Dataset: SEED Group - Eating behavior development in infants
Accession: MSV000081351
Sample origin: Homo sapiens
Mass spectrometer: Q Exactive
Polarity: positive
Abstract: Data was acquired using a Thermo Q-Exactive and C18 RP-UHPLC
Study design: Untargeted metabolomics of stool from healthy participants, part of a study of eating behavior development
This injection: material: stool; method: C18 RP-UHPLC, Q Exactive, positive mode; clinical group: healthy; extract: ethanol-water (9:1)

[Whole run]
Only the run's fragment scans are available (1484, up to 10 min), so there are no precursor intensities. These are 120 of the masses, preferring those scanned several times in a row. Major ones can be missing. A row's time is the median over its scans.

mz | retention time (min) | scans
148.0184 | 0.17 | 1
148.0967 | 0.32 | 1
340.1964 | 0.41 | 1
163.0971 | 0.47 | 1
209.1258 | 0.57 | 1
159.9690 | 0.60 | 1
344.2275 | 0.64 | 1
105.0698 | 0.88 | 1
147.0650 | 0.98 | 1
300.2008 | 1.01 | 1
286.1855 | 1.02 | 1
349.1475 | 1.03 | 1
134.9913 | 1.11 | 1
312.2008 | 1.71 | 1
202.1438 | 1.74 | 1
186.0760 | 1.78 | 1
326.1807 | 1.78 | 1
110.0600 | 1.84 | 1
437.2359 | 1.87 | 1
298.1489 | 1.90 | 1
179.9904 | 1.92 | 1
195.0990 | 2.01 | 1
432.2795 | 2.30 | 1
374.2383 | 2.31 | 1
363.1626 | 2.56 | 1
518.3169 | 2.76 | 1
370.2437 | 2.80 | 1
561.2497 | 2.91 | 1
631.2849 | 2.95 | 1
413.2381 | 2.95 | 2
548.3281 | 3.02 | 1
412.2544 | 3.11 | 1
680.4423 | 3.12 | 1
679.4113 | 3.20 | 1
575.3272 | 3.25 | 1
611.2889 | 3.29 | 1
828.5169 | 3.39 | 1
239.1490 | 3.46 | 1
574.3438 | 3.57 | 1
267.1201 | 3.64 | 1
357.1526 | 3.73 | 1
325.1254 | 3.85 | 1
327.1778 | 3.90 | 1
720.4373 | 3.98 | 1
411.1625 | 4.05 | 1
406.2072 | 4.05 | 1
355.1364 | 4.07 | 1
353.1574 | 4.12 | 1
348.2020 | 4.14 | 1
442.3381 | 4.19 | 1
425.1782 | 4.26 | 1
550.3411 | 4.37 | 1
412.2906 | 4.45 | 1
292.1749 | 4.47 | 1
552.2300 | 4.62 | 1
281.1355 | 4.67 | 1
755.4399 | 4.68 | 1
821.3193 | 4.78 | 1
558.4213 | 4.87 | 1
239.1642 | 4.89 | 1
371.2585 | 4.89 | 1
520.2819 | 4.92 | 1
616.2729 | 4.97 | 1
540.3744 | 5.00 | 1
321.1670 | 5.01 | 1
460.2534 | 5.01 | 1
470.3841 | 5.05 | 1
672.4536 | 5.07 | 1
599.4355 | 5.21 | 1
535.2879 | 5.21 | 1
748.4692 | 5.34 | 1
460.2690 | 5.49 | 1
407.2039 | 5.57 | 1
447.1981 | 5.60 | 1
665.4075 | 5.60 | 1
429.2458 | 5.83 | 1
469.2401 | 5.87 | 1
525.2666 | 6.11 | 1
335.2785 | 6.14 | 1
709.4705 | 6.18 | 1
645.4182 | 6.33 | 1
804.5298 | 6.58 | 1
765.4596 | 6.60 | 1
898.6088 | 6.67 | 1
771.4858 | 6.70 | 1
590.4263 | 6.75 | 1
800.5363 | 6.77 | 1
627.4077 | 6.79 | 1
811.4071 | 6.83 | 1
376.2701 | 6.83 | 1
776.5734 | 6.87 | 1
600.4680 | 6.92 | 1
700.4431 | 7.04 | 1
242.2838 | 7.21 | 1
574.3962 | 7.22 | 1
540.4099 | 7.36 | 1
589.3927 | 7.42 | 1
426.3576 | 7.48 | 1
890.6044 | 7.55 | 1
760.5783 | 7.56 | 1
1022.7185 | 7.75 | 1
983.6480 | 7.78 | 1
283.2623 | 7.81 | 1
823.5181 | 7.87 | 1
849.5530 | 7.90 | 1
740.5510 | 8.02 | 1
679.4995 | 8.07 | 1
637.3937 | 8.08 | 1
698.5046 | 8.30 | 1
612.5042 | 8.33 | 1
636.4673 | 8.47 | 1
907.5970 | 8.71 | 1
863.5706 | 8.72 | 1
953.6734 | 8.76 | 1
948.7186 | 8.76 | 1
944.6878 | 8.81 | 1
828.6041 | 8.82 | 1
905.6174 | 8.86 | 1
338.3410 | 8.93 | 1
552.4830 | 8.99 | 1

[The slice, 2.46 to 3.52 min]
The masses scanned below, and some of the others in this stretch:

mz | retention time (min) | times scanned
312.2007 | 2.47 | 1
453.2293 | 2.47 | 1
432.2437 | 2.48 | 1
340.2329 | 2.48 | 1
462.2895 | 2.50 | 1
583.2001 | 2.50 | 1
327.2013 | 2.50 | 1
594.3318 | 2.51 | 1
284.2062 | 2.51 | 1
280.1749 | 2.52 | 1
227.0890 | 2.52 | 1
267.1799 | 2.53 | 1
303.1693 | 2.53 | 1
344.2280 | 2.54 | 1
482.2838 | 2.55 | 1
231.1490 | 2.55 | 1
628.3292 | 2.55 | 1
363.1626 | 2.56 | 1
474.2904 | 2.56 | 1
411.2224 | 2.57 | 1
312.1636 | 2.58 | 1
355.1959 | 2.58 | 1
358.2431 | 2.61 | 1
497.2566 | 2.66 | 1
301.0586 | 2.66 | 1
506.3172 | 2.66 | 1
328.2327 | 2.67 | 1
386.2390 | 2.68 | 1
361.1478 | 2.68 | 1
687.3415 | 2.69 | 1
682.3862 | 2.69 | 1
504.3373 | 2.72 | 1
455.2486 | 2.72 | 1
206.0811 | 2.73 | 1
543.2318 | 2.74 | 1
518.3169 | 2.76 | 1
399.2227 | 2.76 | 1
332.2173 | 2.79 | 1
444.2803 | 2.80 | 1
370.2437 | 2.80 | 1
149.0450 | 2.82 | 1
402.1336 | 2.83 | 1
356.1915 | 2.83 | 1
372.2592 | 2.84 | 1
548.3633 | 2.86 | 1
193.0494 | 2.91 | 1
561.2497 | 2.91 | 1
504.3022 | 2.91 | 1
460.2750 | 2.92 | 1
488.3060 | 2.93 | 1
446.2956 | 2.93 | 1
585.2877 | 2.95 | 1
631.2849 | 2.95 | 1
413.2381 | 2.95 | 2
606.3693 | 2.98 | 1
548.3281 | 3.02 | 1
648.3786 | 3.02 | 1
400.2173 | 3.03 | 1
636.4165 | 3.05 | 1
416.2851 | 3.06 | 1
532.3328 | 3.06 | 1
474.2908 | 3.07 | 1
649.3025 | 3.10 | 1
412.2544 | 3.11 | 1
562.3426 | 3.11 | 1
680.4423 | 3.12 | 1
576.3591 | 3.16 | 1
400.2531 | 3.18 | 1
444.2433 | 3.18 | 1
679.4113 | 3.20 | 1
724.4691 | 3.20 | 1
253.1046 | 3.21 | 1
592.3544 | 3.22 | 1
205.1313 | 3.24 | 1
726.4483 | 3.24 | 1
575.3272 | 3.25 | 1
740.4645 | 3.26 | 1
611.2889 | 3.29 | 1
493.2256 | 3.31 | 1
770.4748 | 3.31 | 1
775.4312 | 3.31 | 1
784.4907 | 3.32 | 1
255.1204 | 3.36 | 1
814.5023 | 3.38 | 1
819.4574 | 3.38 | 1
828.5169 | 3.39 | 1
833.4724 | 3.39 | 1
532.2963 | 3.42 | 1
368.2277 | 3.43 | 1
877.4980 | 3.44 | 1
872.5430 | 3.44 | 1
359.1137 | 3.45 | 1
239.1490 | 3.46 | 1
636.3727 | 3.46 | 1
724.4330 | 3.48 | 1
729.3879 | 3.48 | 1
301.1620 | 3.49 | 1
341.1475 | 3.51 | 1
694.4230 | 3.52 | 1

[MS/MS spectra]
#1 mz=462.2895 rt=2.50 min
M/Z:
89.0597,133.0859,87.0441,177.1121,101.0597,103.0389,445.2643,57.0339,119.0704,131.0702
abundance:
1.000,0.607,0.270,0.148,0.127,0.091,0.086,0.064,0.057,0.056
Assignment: Likely formula C19H40O11 ([M+NH4]+, ion C19H44NO11+).
Structure candidates for C19H40O11 [M+NH4]+, most likely first:
- OCCOCCOCCOCCOCCOCCOCCOCCOCC(O)CO (in silico): 8%
- OCCOCCOCCOCCOCCOCCOCCOCCOCCOCO: 3%
- not listed: 89%

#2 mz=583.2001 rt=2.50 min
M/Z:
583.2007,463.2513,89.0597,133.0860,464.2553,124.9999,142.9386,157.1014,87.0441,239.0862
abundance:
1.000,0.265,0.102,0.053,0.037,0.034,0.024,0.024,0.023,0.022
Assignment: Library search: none. Formula: undetermined. Fragments with one fitting formula: 157.1014 C12H13+, 89.0597 C4H9O2+, 87.0441 C4H7O2+. Often a marker: 89.0597 (polyethylene glycol unit); isomers are possible.

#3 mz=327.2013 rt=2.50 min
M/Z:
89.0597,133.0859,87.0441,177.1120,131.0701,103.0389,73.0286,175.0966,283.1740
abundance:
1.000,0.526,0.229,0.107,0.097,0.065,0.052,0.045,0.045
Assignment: [M+H]+ of C14H30O8: heptaethylene glycol, OCCOCCOCCOCCOCCOCCOCCO.
Structure candidates for C14H30O8 [M+H]+, most likely first:
- heptaethylene glycol, OCCOCCOCCOCCOCCOCCOCCO: 96%
- not listed: 4%

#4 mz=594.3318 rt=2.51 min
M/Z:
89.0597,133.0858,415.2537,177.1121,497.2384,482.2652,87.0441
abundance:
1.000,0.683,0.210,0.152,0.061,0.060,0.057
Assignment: Likely formula C24H48O15 ([M+NH4]+, ion C24H52NO15+).
Structure candidates for C24H48O15 [M+NH4]+, most likely first:
- OCCOCCOCCOCCOCCOCCOCCOCCOCCOC1OC(CO)C(O)C(O)C1O (in silico): 21%
- not listed: 79%

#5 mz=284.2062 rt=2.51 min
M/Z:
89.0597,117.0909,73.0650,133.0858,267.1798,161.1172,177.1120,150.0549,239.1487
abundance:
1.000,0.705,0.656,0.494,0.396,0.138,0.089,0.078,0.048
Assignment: Tentatively 3,6,9,12,15-Pentaoxaheptadecan-1-ol, CCOCCOCCOCCOCCOCCO (C12H26O6, [M+NH4]+).
Structure candidates for C12H26O6 [M+NH4]+, most likely first:
- 3,6,9,12,15-Pentaoxaheptadecan-1-ol, CCOCCOCCOCCOCCOCCO: 62%
- not listed: 38%

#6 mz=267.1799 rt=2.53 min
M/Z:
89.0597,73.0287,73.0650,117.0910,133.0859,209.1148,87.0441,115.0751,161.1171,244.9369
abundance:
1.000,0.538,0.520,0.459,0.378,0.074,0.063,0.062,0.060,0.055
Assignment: Comes out with scan 5, and together they fit one molecule, C12H26O6, as [M+NH4]+ there and [M+H]+ here. The ion is then C12H27O6+.

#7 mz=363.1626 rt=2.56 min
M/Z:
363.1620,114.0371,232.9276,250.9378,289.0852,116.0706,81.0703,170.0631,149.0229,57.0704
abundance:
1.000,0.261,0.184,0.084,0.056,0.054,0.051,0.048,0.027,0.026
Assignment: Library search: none. Formula: undetermined. Fragments with one fitting formula: 149.0229 C8H5O3+, 116.0706 C5H10NO2+, 81.0703 C6H9+, 57.0704 C4H9+.

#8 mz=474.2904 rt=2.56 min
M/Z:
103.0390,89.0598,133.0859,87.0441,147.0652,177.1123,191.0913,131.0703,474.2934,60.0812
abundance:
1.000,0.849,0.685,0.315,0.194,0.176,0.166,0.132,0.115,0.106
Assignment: Likely formula C20H40O11 ([M+NH4]+, ion C20H44NO11+).
Structure candidates for C20H40O11 [M+NH4]+, most likely first:
- CCOC(=O)COCCOCCOCCOCCOCCOCCOCCOCCO (in silico): 19%
- not listed: 81%

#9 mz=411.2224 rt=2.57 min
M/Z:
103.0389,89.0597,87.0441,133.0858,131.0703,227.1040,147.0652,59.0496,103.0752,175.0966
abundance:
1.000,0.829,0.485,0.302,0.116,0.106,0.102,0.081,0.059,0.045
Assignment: Likely formula C18H34O10 ([M+H]+, ion C18H35O10+).
Structure candidates for C18H34O10 [M+H]+, most likely first:
- O=C1COCCOCCOCCOCCOCCOCCOCCOCCO1 (in silico): 15%
- not listed: 85%

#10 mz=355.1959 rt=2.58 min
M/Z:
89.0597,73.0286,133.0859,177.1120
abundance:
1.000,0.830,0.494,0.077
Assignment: Likely formula C15H30O9 ([M+H]+, ion C15H31O9+).
Structure candidates for C15H30O9 [M+H]+, most likely first:
- O=COCCOCCOCCOCCOCCOCCOCCO (in silico): 22%
- not listed: 78%

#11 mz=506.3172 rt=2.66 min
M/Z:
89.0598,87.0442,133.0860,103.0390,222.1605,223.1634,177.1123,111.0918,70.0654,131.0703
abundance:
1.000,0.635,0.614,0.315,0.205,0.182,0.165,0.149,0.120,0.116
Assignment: Likely formula C21H44O12 ([M+NH4]+, ion C21H48NO12+).

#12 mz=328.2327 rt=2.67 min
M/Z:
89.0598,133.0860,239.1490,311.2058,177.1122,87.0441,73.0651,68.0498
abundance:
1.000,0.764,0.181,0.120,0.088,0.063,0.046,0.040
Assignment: Likely formula C14H30O7 ([M+NH4]+, ion C14H34NO7+).
Structure candidates for C14H30O7 [M+NH4]+, most likely first:
- CCOCCOCCOCCOCCOCCOCCO: 48%
- CCC(O)COCCOCCOCCOCCOCCO: 3%
- not listed: 49%

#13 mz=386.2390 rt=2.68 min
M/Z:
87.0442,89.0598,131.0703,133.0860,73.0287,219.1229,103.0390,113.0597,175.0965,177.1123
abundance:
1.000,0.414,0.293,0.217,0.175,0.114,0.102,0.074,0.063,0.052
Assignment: Likely formula C16H32O9 ([M+NH4]+, ion C16H36NO9+).

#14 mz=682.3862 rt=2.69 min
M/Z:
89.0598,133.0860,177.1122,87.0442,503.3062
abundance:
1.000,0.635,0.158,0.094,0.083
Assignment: Likely formula C28H56O17 ([M+NH4]+, ion C28H60NO17+).
Structure candidates for C28H56O17 [M+NH4]+, most likely first:
- OCCOCCOCCOCCOCCOCCOCCOCCOCCOCCOCCOC1OC(CO)C(O)C(O)C1O (in silico): 16%
- not listed: 84%

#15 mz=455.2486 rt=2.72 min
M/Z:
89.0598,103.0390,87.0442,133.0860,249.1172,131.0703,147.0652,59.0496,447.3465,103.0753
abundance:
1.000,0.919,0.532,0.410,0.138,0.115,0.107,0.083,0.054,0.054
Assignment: Composition C20H39O11+; not identified further.
Structure candidates for C20H38O11 [M+H]+, most likely first:
- O=C1COCCOCCOCCOCCOCCOCCOCCOCCOCCO1 (in silico): 13%
- COC(=O)CCOCCOCCOCCOCCOCCOCCOCCC(=O)OC: 9%
- not listed: 78%

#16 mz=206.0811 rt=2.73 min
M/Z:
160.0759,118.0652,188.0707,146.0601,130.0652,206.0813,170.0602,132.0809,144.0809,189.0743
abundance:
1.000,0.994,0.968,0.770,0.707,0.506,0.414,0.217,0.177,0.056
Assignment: [M+H]+ of Indolelactic acid (C11H11NO3); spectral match. O=C(O)C(O)Cc1c[nH]c2ccccc12

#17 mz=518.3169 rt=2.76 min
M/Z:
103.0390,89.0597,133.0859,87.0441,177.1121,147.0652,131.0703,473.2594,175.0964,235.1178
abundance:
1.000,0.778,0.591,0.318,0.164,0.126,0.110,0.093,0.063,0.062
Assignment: Likely formula C22H44O12 ([M+NH4]+, ion C22H48NO12+). Likely class: Carboxylic acids and derivatives.
Structure candidates for C22H44O12 [M+NH4]+, most likely first:
- CCOC(=O)COCCOCCOCCOCCOCCOCCOCCOCCOCCO (in silico): 20%
- COC(=O)CCOCCOCCOCCOCCOCCOCCOCCOCCOCCO: 3%
- not listed: 77%

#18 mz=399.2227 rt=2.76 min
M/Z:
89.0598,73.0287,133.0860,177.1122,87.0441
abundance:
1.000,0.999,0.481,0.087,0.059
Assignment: Likely formula C17H34O10 ([M+H]+, ion C17H35O10+).
Structure candidates for C17H34O10 [M+H]+, most likely first:
- O=COCCOCCOCCOCCOCCOCCOCCOCCO (in silico): 17%
- O=C(O)CCOCCOCCOCCOCCOCCOCCOCCO: 15%
- not listed: 68%

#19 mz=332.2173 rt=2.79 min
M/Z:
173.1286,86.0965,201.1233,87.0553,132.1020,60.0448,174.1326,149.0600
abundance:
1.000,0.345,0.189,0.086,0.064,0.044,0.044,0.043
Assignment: Likely formula C15H29N3O5 ([M+H]+, ion C15H30N3O5+).
Structure candidates for C15H29N3O5 [M+H]+, most likely first:
- Ser-Ile-Ile, CCC(C)C(NC(=O)C(NC(=O)C(N)CO)C(C)CC)C(=O)O: 16%
- Ser-Ile-Leu, CCC(C)C(NC(=O)C(N)CO)C(=O)NC(CC(C)C)C(=O)O: 10%
- Ser-Leu-Leu, CC(C)CC(NC(=O)C(CC(C)C)NC(=O)C(N)CO)C(=O)O: 4%
- Ser-Leu-Ile, CCC(C)C(NC(=O)C(CC(C)C)NC(=O)C(N)CO)C(=O)O: 4%
- not listed: 66%

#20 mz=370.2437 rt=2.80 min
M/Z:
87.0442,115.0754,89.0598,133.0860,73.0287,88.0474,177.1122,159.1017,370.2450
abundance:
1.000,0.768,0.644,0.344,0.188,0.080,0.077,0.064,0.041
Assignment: Likely formula C16H32O8 ([M+NH4]+, ion C16H36NO8+).

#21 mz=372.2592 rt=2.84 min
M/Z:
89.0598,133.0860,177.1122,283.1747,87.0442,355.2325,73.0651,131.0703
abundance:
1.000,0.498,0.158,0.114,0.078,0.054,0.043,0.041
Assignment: Likely formula C16H34O8 ([M+NH4]+, ion C16H38NO8+). Likely class: Organooxygen compounds.

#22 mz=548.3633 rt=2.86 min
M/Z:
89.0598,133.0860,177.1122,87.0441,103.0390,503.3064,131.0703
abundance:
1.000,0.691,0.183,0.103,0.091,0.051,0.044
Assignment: Likely formula C24H50O12 ([M+NH4]+, ion C24H54NO12+).
Structure candidates for C24H50O12 [M+NH4]+, most likely first:
- CCOCCOCCOCCOCCOCCOCCOCCOCCOCCOCCOCCO (in silico): 13%
- not listed: 87%

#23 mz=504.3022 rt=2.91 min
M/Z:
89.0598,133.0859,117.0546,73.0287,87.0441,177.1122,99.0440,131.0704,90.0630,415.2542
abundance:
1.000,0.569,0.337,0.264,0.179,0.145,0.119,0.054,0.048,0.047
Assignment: Likely formula C21H42O12 ([M+NH4]+, ion C21H46NO12+). Likely class: Carboxylic acids and derivatives.
Structure candidates for C21H42O12 [M+NH4]+, most likely first:
- O=C(O)CCOCCOCCOCCOCCOCCOCCOCCOCCOCCO: 14%
- COC(=O)COCCOCCOCCOCCOCCOCCOCCOCCOCCO: 7%
- not listed: 79%

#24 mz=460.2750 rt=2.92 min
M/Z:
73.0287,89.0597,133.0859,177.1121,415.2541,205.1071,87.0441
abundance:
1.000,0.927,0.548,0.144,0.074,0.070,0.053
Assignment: Likely formula C19H38O11 ([M+NH4]+, ion C19H42NO11+).
Structure candidates for C19H38O11 [M+NH4]+, most likely first:
- O=COCCOCCOCCOCCOCCOCCOCCOCCOCCO (in silico): 21%
- not listed: 79%

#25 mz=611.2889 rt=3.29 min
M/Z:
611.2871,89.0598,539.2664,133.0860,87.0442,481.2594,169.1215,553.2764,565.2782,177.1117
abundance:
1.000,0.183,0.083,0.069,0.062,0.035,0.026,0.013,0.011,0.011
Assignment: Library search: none. Formula: undetermined. Fragments with one fitting formula: 89.0598 C4H9O2+, 87.0442 C4H7O2+. Often a marker: 89.0598 (polyethylene glycol unit); isomers are possible.

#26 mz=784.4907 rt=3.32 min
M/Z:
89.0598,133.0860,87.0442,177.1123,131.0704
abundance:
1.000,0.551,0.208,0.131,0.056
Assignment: Likely HO-PEG17-OH, OCCOCCOCCOCCOCCOCCOCCOCCOCCOCCOCCOCCOCCOCCOCCOCCOCCO (C34H70O18, [M+NH4]+).
Structure candidates for C34H70O18 [M+NH4]+, most likely first:
- HO-PEG17-OH, OCCOCCOCCOCCOCCOCCOCCOCCOCCOCCOCCOCCOCCOCCOCCOCCOCCO: 87%
- not listed: 13%

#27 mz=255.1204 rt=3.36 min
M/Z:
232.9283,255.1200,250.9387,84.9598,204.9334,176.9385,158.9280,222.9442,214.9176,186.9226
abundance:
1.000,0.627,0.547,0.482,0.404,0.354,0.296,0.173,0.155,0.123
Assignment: Likely inorganic or metal-containing ion.

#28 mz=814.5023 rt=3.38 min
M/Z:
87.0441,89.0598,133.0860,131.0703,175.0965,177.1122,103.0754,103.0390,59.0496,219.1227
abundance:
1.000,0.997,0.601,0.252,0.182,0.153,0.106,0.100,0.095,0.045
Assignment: Likely formula C35H72O19 ([M+NH4]+, ion C35H76NO19+). This scan alone may not settle the call.
Structure candidates for C35H72O19 [M+NH4]+, most likely first:
- OCCOCCOCCOCCOCCOCCOCCOCCOCCOCCOCCOCCOCCOCCOCCOCCOCC(O)CO (in silico): 6%
- OCCOCCOCCOCCOCC(COCCOCCOCCO)(COCCOCCOCCOCCO)COCCOCCOCCOCCO: 4%
- not listed: 90%

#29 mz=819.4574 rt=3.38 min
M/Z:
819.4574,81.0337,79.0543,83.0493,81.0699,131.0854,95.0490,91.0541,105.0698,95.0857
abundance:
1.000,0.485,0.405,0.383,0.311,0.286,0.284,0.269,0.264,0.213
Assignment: Elutes with scan 28, and together they fit one molecule, C35H72O19, as [M+NH4]+ there and [M+Na]+ here. So this ion is probably C35H72NaO19+.

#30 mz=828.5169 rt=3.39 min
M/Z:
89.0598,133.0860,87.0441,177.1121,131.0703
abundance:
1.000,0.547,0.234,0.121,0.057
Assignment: Likely OCCOCCOCCOCCOCCOCCOCCOCCOCCOCCOCCOCCOCCOCCOCCOCCOCCOCCO (C36H74O19, [M+NH4]+). Likely class: Organooxygen compounds.
Structure candidates for C36H74O19 [M+NH4]+, most likely first:
- OCCOCCOCCOCCOCCOCCOCCOCCOCCOCCOCCOCCOCCOCCOCCOCCOCCOCCO: 70%
- not listed: 30%

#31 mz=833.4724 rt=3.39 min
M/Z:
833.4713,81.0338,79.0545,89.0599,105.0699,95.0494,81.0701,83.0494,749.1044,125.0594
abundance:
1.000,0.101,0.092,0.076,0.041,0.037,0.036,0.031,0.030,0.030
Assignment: Comes out with scan 30, and together they fit one molecule, C36H74O19, as [M+NH4]+ there and [M+Na]+ here. Tentatively OCCOCCOCCOCCOCCOCCOCCOCCOCCOCCOCCOCCOCCOCCOCCOCCOCCOCCO (C36H74O19, [M+Na]+). This ion alone may not settle the call.

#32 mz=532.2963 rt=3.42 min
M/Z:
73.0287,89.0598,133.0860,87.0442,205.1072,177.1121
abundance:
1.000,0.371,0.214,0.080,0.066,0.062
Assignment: Likely formula C22H42O13 ([M+NH4]+, ion C22H46NO13+).
Structure candidates for C22H42O13 [M+NH4]+, most likely first:
- O=C(O)CCOCCOCCOCCOCCOCCOCCOCCOCCOCCC(=O)O: 18%
- O=COCCOCCOCCOCCOCCOCCOCCOCCOCCOCCOC=O (in silico): 9%
- O=CC(=O)OCCOCCOCCOCCOCCOCCOCCOCCOCCOCCO (in silico): 3%
- not listed: 70%

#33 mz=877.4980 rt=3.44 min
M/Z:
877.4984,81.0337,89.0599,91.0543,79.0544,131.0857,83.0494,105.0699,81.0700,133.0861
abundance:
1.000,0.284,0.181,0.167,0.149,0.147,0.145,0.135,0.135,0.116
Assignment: Tentatively OCCOCCOCCOCCOCCOCCOCCOCCOCCOCCOCCOCCOCCOCCOCCOCCOCCOCCOCCO (C38H78O20, [M+Na]+). This ion alone may not settle the call.

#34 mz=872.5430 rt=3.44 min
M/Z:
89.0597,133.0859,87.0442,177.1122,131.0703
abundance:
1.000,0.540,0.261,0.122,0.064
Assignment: Elutes with scan 33, and together they fit one molecule, C38H78O20, as [M+Na]+ there and [M+NH4]+ here. Likely OCCOCCOCCOCCOCCOCCOCCOCCOCCOCCOCCOCCOCCOCCOCCOCCOCCOCCOCCO (C38H78O20, [M+NH4]+). Likely class: Organooxygen compounds.
Structure candidates for C38H78O20 [M+NH4]+, most likely first:
- OCCOCCOCCOCCOCCOCCOCCOCCOCCOCCOCCOCCOCCOCCOCCOCCOCCOCCOCCO: 73%
- not listed: 27%

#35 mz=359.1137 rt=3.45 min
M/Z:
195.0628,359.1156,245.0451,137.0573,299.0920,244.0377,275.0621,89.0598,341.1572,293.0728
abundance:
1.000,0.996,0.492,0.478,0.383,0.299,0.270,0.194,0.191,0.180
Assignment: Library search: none. Formula: undetermined. Precursor loses C2H4O2 to 299.0920. Fragments with one fitting formula: 89.0598 C4H9O2+. Often a marker: 89.0598 (polyethylene glycol unit); isomers are possible.

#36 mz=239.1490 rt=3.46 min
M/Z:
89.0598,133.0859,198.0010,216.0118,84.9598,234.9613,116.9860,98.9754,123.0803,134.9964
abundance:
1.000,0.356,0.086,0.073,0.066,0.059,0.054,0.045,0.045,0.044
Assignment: Likely pentaethylene glycol, OCCOCCOCCOCCOCCO (C10H22O6, [M+H]+).
Structure candidates for C10H22O6 [M+H]+, most likely first:
- pentaethylene glycol, OCCOCCOCCOCCOCCO: 85%
- not listed: 15%

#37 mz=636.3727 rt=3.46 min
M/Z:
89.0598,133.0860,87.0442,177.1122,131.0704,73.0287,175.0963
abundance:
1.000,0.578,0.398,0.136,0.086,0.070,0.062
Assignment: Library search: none. Formula candidates: C34H54NO10+ 0.27. Fragments with one fitting formula: 131.0704 C6H11O3+, 89.0598 C4H9O2+, 87.0442 C4H7O2+, 73.0287 C3H5O2+. Often a marker: 89.0598 (polyethylene glycol unit); isomers are possible.

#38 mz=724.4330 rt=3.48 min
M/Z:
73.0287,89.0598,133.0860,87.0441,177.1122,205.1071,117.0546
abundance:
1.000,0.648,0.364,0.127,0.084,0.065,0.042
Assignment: Likely formula C31H62O17 ([M+NH4]+, ion C31H66NO17+). Likely class: Carboxylic acids and derivatives.
Structure candidates for C31H62O17 [M+NH4]+, most likely first:
- O=C(O)CCOCCOCCOCCOCCOCCOCCOCCOCCOCCOCCOCCOCCOCCOCCO: 15%
- O=COCCOCCOCCOCCOCCOCCOCCOCCOCCOCCOCCOCCOCCOCCOCCO (in silico): 10%
- COC(=O)COCCOCCOCCOCCOCCOCCOCCOCCOCCOCCOCCOCCOCCOCCO: 8%
- not listed: 67%

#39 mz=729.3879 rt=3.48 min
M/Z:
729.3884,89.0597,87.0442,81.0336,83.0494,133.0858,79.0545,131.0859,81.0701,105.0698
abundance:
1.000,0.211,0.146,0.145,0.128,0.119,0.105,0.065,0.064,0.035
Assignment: Comes out with scan 38, and the two masses fit one molecule, C31H62O17, as [M+NH4]+ there and [M+Na]+ here. The ion is then C31H62NaO17+.

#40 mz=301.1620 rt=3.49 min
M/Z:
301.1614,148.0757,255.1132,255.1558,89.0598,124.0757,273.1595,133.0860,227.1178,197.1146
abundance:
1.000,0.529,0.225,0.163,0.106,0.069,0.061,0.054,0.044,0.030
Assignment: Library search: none. Formula: undetermined. Precursor loses CH2O2 to 255.1558. Fragments with one fitting formula: 124.0757 C7H10NO+, 89.0598 C4H9O2+. Often a marker: 89.0598 (polyethylene glycol unit); isomers are possible.

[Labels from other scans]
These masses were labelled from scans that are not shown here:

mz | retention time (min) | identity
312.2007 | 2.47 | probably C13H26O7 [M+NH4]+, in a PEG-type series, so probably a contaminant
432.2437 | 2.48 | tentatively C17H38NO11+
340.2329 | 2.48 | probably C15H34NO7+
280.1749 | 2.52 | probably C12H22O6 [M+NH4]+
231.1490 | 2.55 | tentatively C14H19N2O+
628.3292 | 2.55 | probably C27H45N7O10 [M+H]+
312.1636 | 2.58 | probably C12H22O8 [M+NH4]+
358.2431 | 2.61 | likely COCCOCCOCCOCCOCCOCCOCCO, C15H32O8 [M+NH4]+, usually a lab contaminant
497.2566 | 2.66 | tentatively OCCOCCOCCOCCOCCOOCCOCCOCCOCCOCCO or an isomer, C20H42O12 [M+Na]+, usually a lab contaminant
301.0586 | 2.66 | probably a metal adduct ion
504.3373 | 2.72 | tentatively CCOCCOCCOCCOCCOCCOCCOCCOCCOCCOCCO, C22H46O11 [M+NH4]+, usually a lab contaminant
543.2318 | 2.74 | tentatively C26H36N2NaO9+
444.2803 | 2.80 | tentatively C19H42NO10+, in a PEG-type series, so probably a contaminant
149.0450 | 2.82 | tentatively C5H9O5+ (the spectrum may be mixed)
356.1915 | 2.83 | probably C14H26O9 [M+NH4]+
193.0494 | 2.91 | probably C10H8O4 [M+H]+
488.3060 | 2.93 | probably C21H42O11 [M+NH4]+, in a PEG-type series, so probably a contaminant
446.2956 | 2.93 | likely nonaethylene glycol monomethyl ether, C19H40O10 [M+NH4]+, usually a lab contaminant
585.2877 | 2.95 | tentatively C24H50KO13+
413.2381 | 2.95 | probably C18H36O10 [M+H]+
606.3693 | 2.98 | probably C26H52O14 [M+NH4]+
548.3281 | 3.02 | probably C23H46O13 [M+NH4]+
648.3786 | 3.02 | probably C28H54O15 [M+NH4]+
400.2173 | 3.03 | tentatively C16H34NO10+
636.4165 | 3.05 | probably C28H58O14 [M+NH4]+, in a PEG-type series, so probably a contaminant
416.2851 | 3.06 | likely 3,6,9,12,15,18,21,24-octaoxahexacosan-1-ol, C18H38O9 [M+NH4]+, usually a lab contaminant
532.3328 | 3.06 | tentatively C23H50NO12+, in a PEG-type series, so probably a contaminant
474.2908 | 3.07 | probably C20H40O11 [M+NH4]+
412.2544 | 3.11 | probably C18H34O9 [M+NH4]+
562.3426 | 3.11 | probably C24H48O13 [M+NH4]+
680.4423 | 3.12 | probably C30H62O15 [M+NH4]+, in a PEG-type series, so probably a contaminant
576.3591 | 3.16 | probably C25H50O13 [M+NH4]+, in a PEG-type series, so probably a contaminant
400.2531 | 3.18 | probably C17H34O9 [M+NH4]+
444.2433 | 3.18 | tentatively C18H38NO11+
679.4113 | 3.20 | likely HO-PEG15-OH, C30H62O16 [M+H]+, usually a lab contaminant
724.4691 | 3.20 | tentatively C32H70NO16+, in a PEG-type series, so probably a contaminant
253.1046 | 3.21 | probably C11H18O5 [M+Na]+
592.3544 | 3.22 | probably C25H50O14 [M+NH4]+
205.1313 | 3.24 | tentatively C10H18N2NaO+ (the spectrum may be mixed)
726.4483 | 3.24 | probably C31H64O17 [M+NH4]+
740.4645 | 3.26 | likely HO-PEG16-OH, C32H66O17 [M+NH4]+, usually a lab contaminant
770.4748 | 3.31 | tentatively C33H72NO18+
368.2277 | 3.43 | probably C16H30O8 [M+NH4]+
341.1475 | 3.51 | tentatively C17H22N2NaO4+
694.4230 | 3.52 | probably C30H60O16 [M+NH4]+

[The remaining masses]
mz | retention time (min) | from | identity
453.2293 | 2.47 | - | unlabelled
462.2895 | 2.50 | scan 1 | probably C19H40O11 [M+NH4]+
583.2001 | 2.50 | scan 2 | unlabelled
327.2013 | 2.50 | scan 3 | heptaethylene glycol, C14H30O8 [M+H]+, usually a lab contaminant
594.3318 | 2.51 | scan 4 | probably C24H48O15 [M+NH4]+
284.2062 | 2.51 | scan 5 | tentatively 3,6,9,12,15-Pentaoxaheptadecan-1-ol, C12H26O6 [M+NH4]+, usually a lab contaminant
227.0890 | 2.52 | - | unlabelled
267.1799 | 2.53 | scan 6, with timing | probably [M+H]+ of the molecule that gives 284.2062 (tentatively 3,6,9,12,15-Pentaoxaheptadecan-1-ol), usually a lab contaminant
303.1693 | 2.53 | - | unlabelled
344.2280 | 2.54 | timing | probably [M+NH4]+ of the molecule that gives 327.2013 (heptaethylene glycol), usually a lab contaminant
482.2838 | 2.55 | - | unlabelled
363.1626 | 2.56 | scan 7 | unlabelled
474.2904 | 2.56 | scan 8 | probably C20H40O11 [M+NH4]+
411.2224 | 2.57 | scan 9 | probably C18H34O10 [M+H]+
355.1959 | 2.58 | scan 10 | probably C15H30O9 [M+H]+, in a PEG-type series, so probably a contaminant
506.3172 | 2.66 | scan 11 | probably C21H44O12 [M+NH4]+
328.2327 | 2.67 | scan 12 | probably C14H30O7 [M+NH4]+, in a PEG-type series, so probably a contaminant
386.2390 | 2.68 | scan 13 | probably C16H32O9 [M+NH4]+
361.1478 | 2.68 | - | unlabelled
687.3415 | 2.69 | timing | probably [M+Na]+ of the molecule that gives 682.3862 (C28H56O17)
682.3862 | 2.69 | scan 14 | probably C28H56O17 [M+NH4]+
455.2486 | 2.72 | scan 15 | C20H39O11+
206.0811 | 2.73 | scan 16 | putatively Indolelactic acid, C11H11NO3 [M+H]+
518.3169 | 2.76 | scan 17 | probably C22H44O12 [M+NH4]+
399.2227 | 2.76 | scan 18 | probably C17H34O10 [M+H]+, in a PEG-type series, so probably a contaminant
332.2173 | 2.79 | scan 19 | probably C15H29N3O5 [M+H]+
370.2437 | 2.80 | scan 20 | probably C16H32O8 [M+NH4]+
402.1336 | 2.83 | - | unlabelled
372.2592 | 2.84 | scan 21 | probably C16H34O8 [M+NH4]+, in a PEG-type series, so probably a contaminant
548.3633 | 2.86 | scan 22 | probably C24H50O12 [M+NH4]+, in a PEG-type series, so probably a contaminant
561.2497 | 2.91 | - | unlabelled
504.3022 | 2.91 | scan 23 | probably C21H42O12 [M+NH4]+
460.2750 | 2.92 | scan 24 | probably C19H38O11 [M+NH4]+
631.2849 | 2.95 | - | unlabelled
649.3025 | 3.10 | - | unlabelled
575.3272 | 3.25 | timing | probably [M+H]+ of the molecule that gives 592.3544 (C25H50O14)
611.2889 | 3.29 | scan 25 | unlabelled
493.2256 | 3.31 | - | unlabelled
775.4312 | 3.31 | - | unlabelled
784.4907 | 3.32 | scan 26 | likely HO-PEG17-OH, C34H70O18 [M+NH4]+, usually a lab contaminant
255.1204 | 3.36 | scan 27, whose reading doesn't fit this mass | unlabelled
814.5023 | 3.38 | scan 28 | probably C35H72O19 [M+NH4]+
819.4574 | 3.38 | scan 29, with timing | probably [M+Na]+ of the molecule that gives 814.5023 (C35H72O19)
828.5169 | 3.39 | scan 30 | likely OCCOCCOCCOCCOCCOCCOCCOCCOCCOCCOCCOCCOCCOCCOCCOCCOCCOCCO, C36H74O19 [M+NH4]+, usually a lab contaminant
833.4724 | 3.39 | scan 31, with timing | probably [M+Na]+ of the molecule that gives 828.5169 (C36H74O19), usually a lab contaminant
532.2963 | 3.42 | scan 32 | probably C22H42O13 [M+NH4]+
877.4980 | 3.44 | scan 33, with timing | probably [M+Na]+ of the molecule that gives 872.5430 (C38H78O20), usually a lab contaminant
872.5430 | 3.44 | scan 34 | likely OCCOCCOCCOCCOCCOCCOCCOCCOCCOCCOCCOCCOCCOCCOCCOCCOCCOCCOCCO, C38H78O20 [M+NH4]+, usually a lab contaminant
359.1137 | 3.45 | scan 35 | unlabelled
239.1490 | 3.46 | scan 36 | likely pentaethylene glycol, C10H22O6 [M+H]+, usually a lab contaminant
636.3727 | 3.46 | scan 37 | unlabelled
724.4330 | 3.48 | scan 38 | probably C31H62O17 [M+NH4]+
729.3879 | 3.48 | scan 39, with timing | probably [M+Na]+ of the molecule that gives 724.4330 (C31H62O17)
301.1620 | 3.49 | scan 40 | unlabelled

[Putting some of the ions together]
- At 2.50 min, 2 masses probably come from one molecule, heptaethylene glycol (C14H30O8), usually a lab contaminant: 327.2013 [M+H]+ and 344.2280 [M+NH4]+.
- At 2.51 min, 2 masses probably come from one molecule, tentatively 3,6,9,12,15-Pentaoxaheptadecan-1-ol (C12H26O6), usually a lab contaminant: 284.2062 [M+NH4]+ and 267.1799 [M+H]+.
- At 2.69 min, 2 masses probably come from one molecule, C28H56O17: 682.3862 [M+NH4]+ and 687.3415 [M+Na]+.
- At 3.22 min, 2 masses probably come from one molecule, C25H50O14: 592.3544 [M+NH4]+ and 575.3272 [M+H]+.
- At 3.38 min, 2 masses probably come from one molecule, C35H72O19: 814.5023 [M+NH4]+ and 819.4574 [M+Na]+.
- At 3.39 min, 2 masses probably come from one molecule, likely OCCOCCOCCOCCOCCOCCOCCOCCOCCOCCOCCOCCOCCOCCOCCOCCOCCOCCO (C36H74O19), usually a lab contaminant: 828.5169 [M+NH4]+ and 833.4724 [M+Na]+.
- At 3.44 min, 2 masses probably come from one molecule, likely OCCOCCOCCOCCOCCOCCOCCOCCOCCOCCOCCOCCOCCOCCOCCOCCOCCOCCOCCO (C38H78O20), usually a lab contaminant: 872.5430 [M+NH4]+ and 877.4980 [M+Na]+.
- At 3.48 min, 2 masses probably come from one molecule, C31H62O17: 724.4330 [M+NH4]+ and 729.3879 [M+Na]+.